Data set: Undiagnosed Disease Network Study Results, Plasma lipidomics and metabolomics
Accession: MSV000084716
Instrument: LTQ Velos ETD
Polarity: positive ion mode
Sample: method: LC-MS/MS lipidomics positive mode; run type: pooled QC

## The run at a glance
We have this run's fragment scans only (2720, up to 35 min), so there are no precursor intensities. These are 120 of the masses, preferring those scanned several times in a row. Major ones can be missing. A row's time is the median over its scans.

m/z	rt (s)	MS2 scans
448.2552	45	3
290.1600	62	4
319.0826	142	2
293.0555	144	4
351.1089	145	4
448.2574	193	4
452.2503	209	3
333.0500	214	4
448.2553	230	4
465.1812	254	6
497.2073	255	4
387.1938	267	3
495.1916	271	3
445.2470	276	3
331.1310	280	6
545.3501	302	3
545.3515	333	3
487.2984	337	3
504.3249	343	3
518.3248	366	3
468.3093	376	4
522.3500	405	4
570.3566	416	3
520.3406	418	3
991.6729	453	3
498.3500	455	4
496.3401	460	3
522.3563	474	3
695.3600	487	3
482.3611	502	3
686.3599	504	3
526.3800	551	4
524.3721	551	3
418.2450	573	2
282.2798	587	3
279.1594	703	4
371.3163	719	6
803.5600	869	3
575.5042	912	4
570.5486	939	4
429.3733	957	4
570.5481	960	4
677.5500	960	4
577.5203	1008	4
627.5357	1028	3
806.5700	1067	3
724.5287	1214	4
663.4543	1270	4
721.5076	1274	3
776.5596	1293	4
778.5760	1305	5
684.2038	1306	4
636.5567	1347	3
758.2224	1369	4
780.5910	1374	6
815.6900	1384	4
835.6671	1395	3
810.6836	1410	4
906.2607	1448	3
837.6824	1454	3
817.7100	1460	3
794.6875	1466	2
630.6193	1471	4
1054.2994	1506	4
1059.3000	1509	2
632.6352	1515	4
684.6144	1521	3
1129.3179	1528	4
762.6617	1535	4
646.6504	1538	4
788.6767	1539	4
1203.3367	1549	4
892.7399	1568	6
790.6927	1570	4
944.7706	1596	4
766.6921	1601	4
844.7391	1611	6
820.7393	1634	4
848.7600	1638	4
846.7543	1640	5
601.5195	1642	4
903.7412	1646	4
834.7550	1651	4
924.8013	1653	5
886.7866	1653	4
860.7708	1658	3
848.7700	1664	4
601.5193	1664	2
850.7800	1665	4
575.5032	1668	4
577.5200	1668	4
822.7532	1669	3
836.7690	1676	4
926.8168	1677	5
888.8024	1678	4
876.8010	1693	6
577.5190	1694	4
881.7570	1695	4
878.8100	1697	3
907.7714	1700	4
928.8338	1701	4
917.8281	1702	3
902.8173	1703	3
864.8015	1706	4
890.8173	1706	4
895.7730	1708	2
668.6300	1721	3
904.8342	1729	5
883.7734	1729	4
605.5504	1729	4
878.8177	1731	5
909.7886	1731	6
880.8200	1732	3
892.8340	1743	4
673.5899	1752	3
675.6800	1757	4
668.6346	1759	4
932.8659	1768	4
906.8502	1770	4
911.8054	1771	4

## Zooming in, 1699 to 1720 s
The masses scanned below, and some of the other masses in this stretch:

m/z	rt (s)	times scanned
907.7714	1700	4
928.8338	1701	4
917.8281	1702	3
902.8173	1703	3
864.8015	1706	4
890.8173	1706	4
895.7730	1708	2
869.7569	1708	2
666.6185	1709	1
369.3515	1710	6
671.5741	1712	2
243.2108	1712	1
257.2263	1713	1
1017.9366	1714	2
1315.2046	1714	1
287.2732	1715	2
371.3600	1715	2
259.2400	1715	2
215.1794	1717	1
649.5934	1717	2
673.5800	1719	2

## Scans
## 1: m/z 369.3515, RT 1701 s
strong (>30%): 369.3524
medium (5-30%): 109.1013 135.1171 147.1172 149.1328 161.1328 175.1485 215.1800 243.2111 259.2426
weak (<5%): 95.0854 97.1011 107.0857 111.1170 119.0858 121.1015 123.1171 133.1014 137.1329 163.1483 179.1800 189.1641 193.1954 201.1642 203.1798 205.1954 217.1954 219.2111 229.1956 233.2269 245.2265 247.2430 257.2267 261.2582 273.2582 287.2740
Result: Composition C27H45+; not identified further. Class: Steroids and steroid derivatives.
Fragment ions:
95.0854 = C7H11+
97.1011 = C7H13+
107.0857 = C8H11+
109.1013 = C8H13+
111.1170 = C8H15+
119.0858 = C9H11+
121.1015 = C9H13+
123.1171 = C9H15+
133.1014 = C10H13+
135.1171 = C10H15+
137.1329 = C10H17+
147.1172 = C11H15+
149.1328 = C11H17+
161.1328 = C12H17+
163.1483 = C12H19+
175.1485 = C13H19+
179.1800 = C13H23+
189.1641 = C14H21+
193.1954 = C14H25+
201.1642 = C15H21+
203.1798 = C15H23+
205.1954 = C15H25+
215.1800 = C16H23+
217.1954 = C16H25+
219.2111 = C16H27+
229.1956 = C17H25+
233.2269 = C17H29+
243.2111 = C18H27+
245.2265 = C18H29+
247.2430 = C18H31+
257.2267 = C19H29+
259.2426 = C19H31+
261.2582 = C19H33+
273.2582 = C20H33+
287.2740 = C21H35+
369.3524 = C27H45+ (precursor)

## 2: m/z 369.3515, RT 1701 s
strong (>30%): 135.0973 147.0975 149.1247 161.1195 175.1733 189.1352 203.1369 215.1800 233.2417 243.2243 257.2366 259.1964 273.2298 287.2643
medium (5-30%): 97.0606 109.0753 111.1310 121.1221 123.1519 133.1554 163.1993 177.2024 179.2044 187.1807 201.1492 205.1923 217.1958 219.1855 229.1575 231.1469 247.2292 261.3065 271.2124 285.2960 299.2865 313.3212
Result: Tentative composition C27H45+. This scan alone may not settle the call. Much of the strong signal is not assigned to this ion.

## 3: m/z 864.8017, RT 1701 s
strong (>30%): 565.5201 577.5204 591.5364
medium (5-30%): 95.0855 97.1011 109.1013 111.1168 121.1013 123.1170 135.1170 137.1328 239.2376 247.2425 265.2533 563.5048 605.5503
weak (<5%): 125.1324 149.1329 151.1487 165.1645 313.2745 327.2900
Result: triacylglycerol; TG 51:1; C54H102O6; [M+NH4]+.
Fragment ions:
95.0855 = C7H11+
97.1011 = C7H13+
109.1013 = C8H13+
111.1168 = C8H15+
121.1013 = C9H13+
123.1170 = C9H15+
135.1170 = C10H15+
137.1328 = C10H17+
151.1487 = C11H19+
239.2376 = C16H31O+
247.2425 = C18H31+
265.2533 = C18H33O+
563.5048 = C36H67O4+
565.5201 = C36H69O4+
577.5204 = C37H69O4+
591.5364 = C38H71O4+
605.5503 = C39H73O4+

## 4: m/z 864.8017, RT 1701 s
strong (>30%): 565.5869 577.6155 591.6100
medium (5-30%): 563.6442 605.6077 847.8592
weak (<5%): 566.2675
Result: Composition C54H106NO6+; not identified further. Class: Glycerolipids. This scan alone may not settle the call.
Fragment ions:
591.6100 = C40H79O2+

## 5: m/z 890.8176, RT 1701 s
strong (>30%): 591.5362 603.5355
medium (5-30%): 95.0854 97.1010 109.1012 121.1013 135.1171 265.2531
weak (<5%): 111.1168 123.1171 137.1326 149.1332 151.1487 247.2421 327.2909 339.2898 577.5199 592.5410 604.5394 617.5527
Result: Lipid: TG 53:2 (C56H104O6, [M+NH4]+).
Fragment ions:
95.0854 = C7H11+
97.1010 = C7H13+
109.1012 = C8H13+
111.1168 = C8H15+
121.1013 = C9H13+
123.1171 = C9H15+
135.1171 = C10H15+
247.2421 = C18H31+
265.2531 = C18H33O+
591.5362 = C38H71O4+
603.5355 = C39H71O4+

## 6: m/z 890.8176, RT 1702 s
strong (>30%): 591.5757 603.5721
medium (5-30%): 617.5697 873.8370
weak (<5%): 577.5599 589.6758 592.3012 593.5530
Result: Tentative composition C56H108NO6+. This scan alone may not settle the call.

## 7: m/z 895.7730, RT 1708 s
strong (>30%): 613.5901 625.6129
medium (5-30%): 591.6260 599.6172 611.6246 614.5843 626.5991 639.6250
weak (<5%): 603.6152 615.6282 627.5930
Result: Elutes with scan 5, and together they fit one molecule, C56H104O6, as [M+NH4]+ there and [M+Na]+ here. That would make the ion C56H104NaO6+.
Fragment ions:
625.6129 = C40H81O4+
627.5930 = C39H79O5+

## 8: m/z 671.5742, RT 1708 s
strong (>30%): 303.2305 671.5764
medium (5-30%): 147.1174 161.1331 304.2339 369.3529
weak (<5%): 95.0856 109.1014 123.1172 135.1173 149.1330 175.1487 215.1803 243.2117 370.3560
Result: Tentatively the lipid CE 18:2 (C45H76O2, [M+Na]+).
Fragment ions:
135.1173 = C10H15+
147.1174 = C11H15+
161.1331 = C12H17+
303.2305 = C18H32NaO2+
369.3529 = C27H45+
671.5764 = C45H76NaO2+ (precursor)

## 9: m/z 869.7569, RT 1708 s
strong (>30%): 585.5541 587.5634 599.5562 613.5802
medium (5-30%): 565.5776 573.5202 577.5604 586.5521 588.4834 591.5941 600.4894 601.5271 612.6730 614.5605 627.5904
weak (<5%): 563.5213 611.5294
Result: Appears at about the same time as scan 3, and the two masses fit one molecule, C54H102O6, as [M+NH4]+ there and [M+Na]+ here. That would make the ion C54H102NaO6+.
Fragment ions:
573.5202 = C36H70NaO3+
587.5634 = C36H75O5+
613.5802 = C38H77O5+
627.5904 = C39H79O5+

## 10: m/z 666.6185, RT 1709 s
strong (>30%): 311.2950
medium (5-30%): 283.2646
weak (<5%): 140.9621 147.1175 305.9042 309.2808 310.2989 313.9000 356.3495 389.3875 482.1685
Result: Comes out with scan 8, and together they fit one molecule, C45H76O2, as [M+Na]+ there and [M+NH4]+ here. Tentatively the lipid CE 18:2 (C45H76O2, [M+NH4]+). This scan alone may not settle the call.
Fragment ions:
283.2646 = C18H35O2+
311.2950 = C20H39O2+

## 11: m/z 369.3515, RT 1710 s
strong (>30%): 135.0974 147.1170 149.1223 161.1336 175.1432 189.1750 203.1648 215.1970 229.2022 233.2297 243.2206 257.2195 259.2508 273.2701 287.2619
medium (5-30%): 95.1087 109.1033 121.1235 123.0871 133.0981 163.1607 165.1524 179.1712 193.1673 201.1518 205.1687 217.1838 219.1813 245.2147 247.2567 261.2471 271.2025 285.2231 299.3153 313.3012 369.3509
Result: Composition C27H45+; not identified further. This scan alone may not settle the call. Much of the strong signal is not assigned to this ion.

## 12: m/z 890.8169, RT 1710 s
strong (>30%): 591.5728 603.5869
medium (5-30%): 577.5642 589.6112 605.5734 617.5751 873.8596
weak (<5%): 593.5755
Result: C56H108NO6+; most likely C56H104O6 as [M+NH4]+. No structure assigned. This scan alone may not settle the call.
Fragment ions:
591.5728 = C39H75O3+

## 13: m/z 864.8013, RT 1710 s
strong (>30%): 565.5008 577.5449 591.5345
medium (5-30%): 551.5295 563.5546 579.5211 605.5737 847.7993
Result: Tentative composition C54H106NO6+.
Fragment ions:
591.5345 = C38H71O4+

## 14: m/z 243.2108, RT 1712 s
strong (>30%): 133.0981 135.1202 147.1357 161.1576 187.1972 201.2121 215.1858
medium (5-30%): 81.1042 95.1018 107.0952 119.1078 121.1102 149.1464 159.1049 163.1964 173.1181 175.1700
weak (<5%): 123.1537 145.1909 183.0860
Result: Composition C18H27+; not identified further. This scan alone may not settle the call. Much of the strong signal is not assigned to this ion.

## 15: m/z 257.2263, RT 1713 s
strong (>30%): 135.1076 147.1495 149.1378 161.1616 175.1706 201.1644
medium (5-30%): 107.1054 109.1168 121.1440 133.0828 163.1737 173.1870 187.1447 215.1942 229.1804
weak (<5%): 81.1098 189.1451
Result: Composition C19H29+; not identified further. This scan alone may not settle the call. Much of the strong signal is not assigned to this ion.

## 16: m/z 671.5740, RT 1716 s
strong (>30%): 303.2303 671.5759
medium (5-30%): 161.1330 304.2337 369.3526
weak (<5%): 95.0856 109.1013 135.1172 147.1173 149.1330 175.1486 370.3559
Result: Tentatively the lipid CE 18:2 (C45H76O2, [M+Na]+).
Fragment ions:
147.1173 = C11H15+
161.1330 = C12H17+
303.2303 = C18H32NaO2+
369.3526 = C27H45+
671.5759 = C45H76NaO2+ (precursor)

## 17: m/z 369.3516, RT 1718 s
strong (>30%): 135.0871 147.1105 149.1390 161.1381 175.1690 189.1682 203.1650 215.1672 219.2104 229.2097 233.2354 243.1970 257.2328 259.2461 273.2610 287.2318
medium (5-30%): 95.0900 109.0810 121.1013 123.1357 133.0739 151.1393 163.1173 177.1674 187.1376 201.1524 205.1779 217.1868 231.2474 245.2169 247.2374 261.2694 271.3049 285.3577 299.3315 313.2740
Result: Tentative composition C27H45+. This scan alone may not settle the call. Much of the strong signal is not assigned to this ion.

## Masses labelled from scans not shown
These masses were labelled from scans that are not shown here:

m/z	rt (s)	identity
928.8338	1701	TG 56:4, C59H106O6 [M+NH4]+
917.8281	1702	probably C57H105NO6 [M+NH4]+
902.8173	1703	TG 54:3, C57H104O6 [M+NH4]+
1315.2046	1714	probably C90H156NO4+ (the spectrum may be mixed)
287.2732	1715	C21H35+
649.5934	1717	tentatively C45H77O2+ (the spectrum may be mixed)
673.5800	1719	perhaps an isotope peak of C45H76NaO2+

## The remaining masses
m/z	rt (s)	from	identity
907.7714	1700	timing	probably [M+Na]+ of the molecule that gives 902.8173 (TG 54:3)
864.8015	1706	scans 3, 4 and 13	TG 51:1, C54H102O6 [M+NH4]+
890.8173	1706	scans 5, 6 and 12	TG 53:2, C56H104O6 [M+NH4]+
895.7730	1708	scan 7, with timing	probably [M+Na]+ of the molecule that gives 890.8173 (TG 53:2)
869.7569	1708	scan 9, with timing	probably [M+Na]+ of the molecule that gives 864.8015 (TG 51:1)
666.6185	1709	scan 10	tentatively CE 18:2, C45H76O2 [M+NH4]+
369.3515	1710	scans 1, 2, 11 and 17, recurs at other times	C27H45+ (perhaps background, or a peak's tail)
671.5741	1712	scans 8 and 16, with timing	probably [M+Na]+ of the molecule that gives 666.6185 (tentatively CE 18:2)
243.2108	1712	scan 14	probably C18H27+ (the spectrum may be mixed)
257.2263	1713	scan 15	probably C19H29+ (the spectrum may be mixed)
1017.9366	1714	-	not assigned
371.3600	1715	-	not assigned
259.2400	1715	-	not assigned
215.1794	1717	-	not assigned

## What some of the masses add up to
- At 1703 s, 2 masses probably come from one molecule, TG 54:3 (C57H104O6): 902.8173 [M+NH4]+ and 907.7714 [M+Na]+.
- At 1706 s, 2 masses probably come from one molecule, TG 51:1 (C54H102O6): 864.8015 [M+NH4]+ and 869.7569 [M+Na]+.
- At 1706 s, 2 masses probably come from one molecule, TG 53:2 (C56H104O6): 890.8173 [M+NH4]+ and 895.7730 [M+Na]+.
- At 1709 s, 2 masses probably come from one molecule, tentatively CE 18:2 (C45H76O2): 666.6185 [M+NH4]+ and 671.5741 [M+Na]+.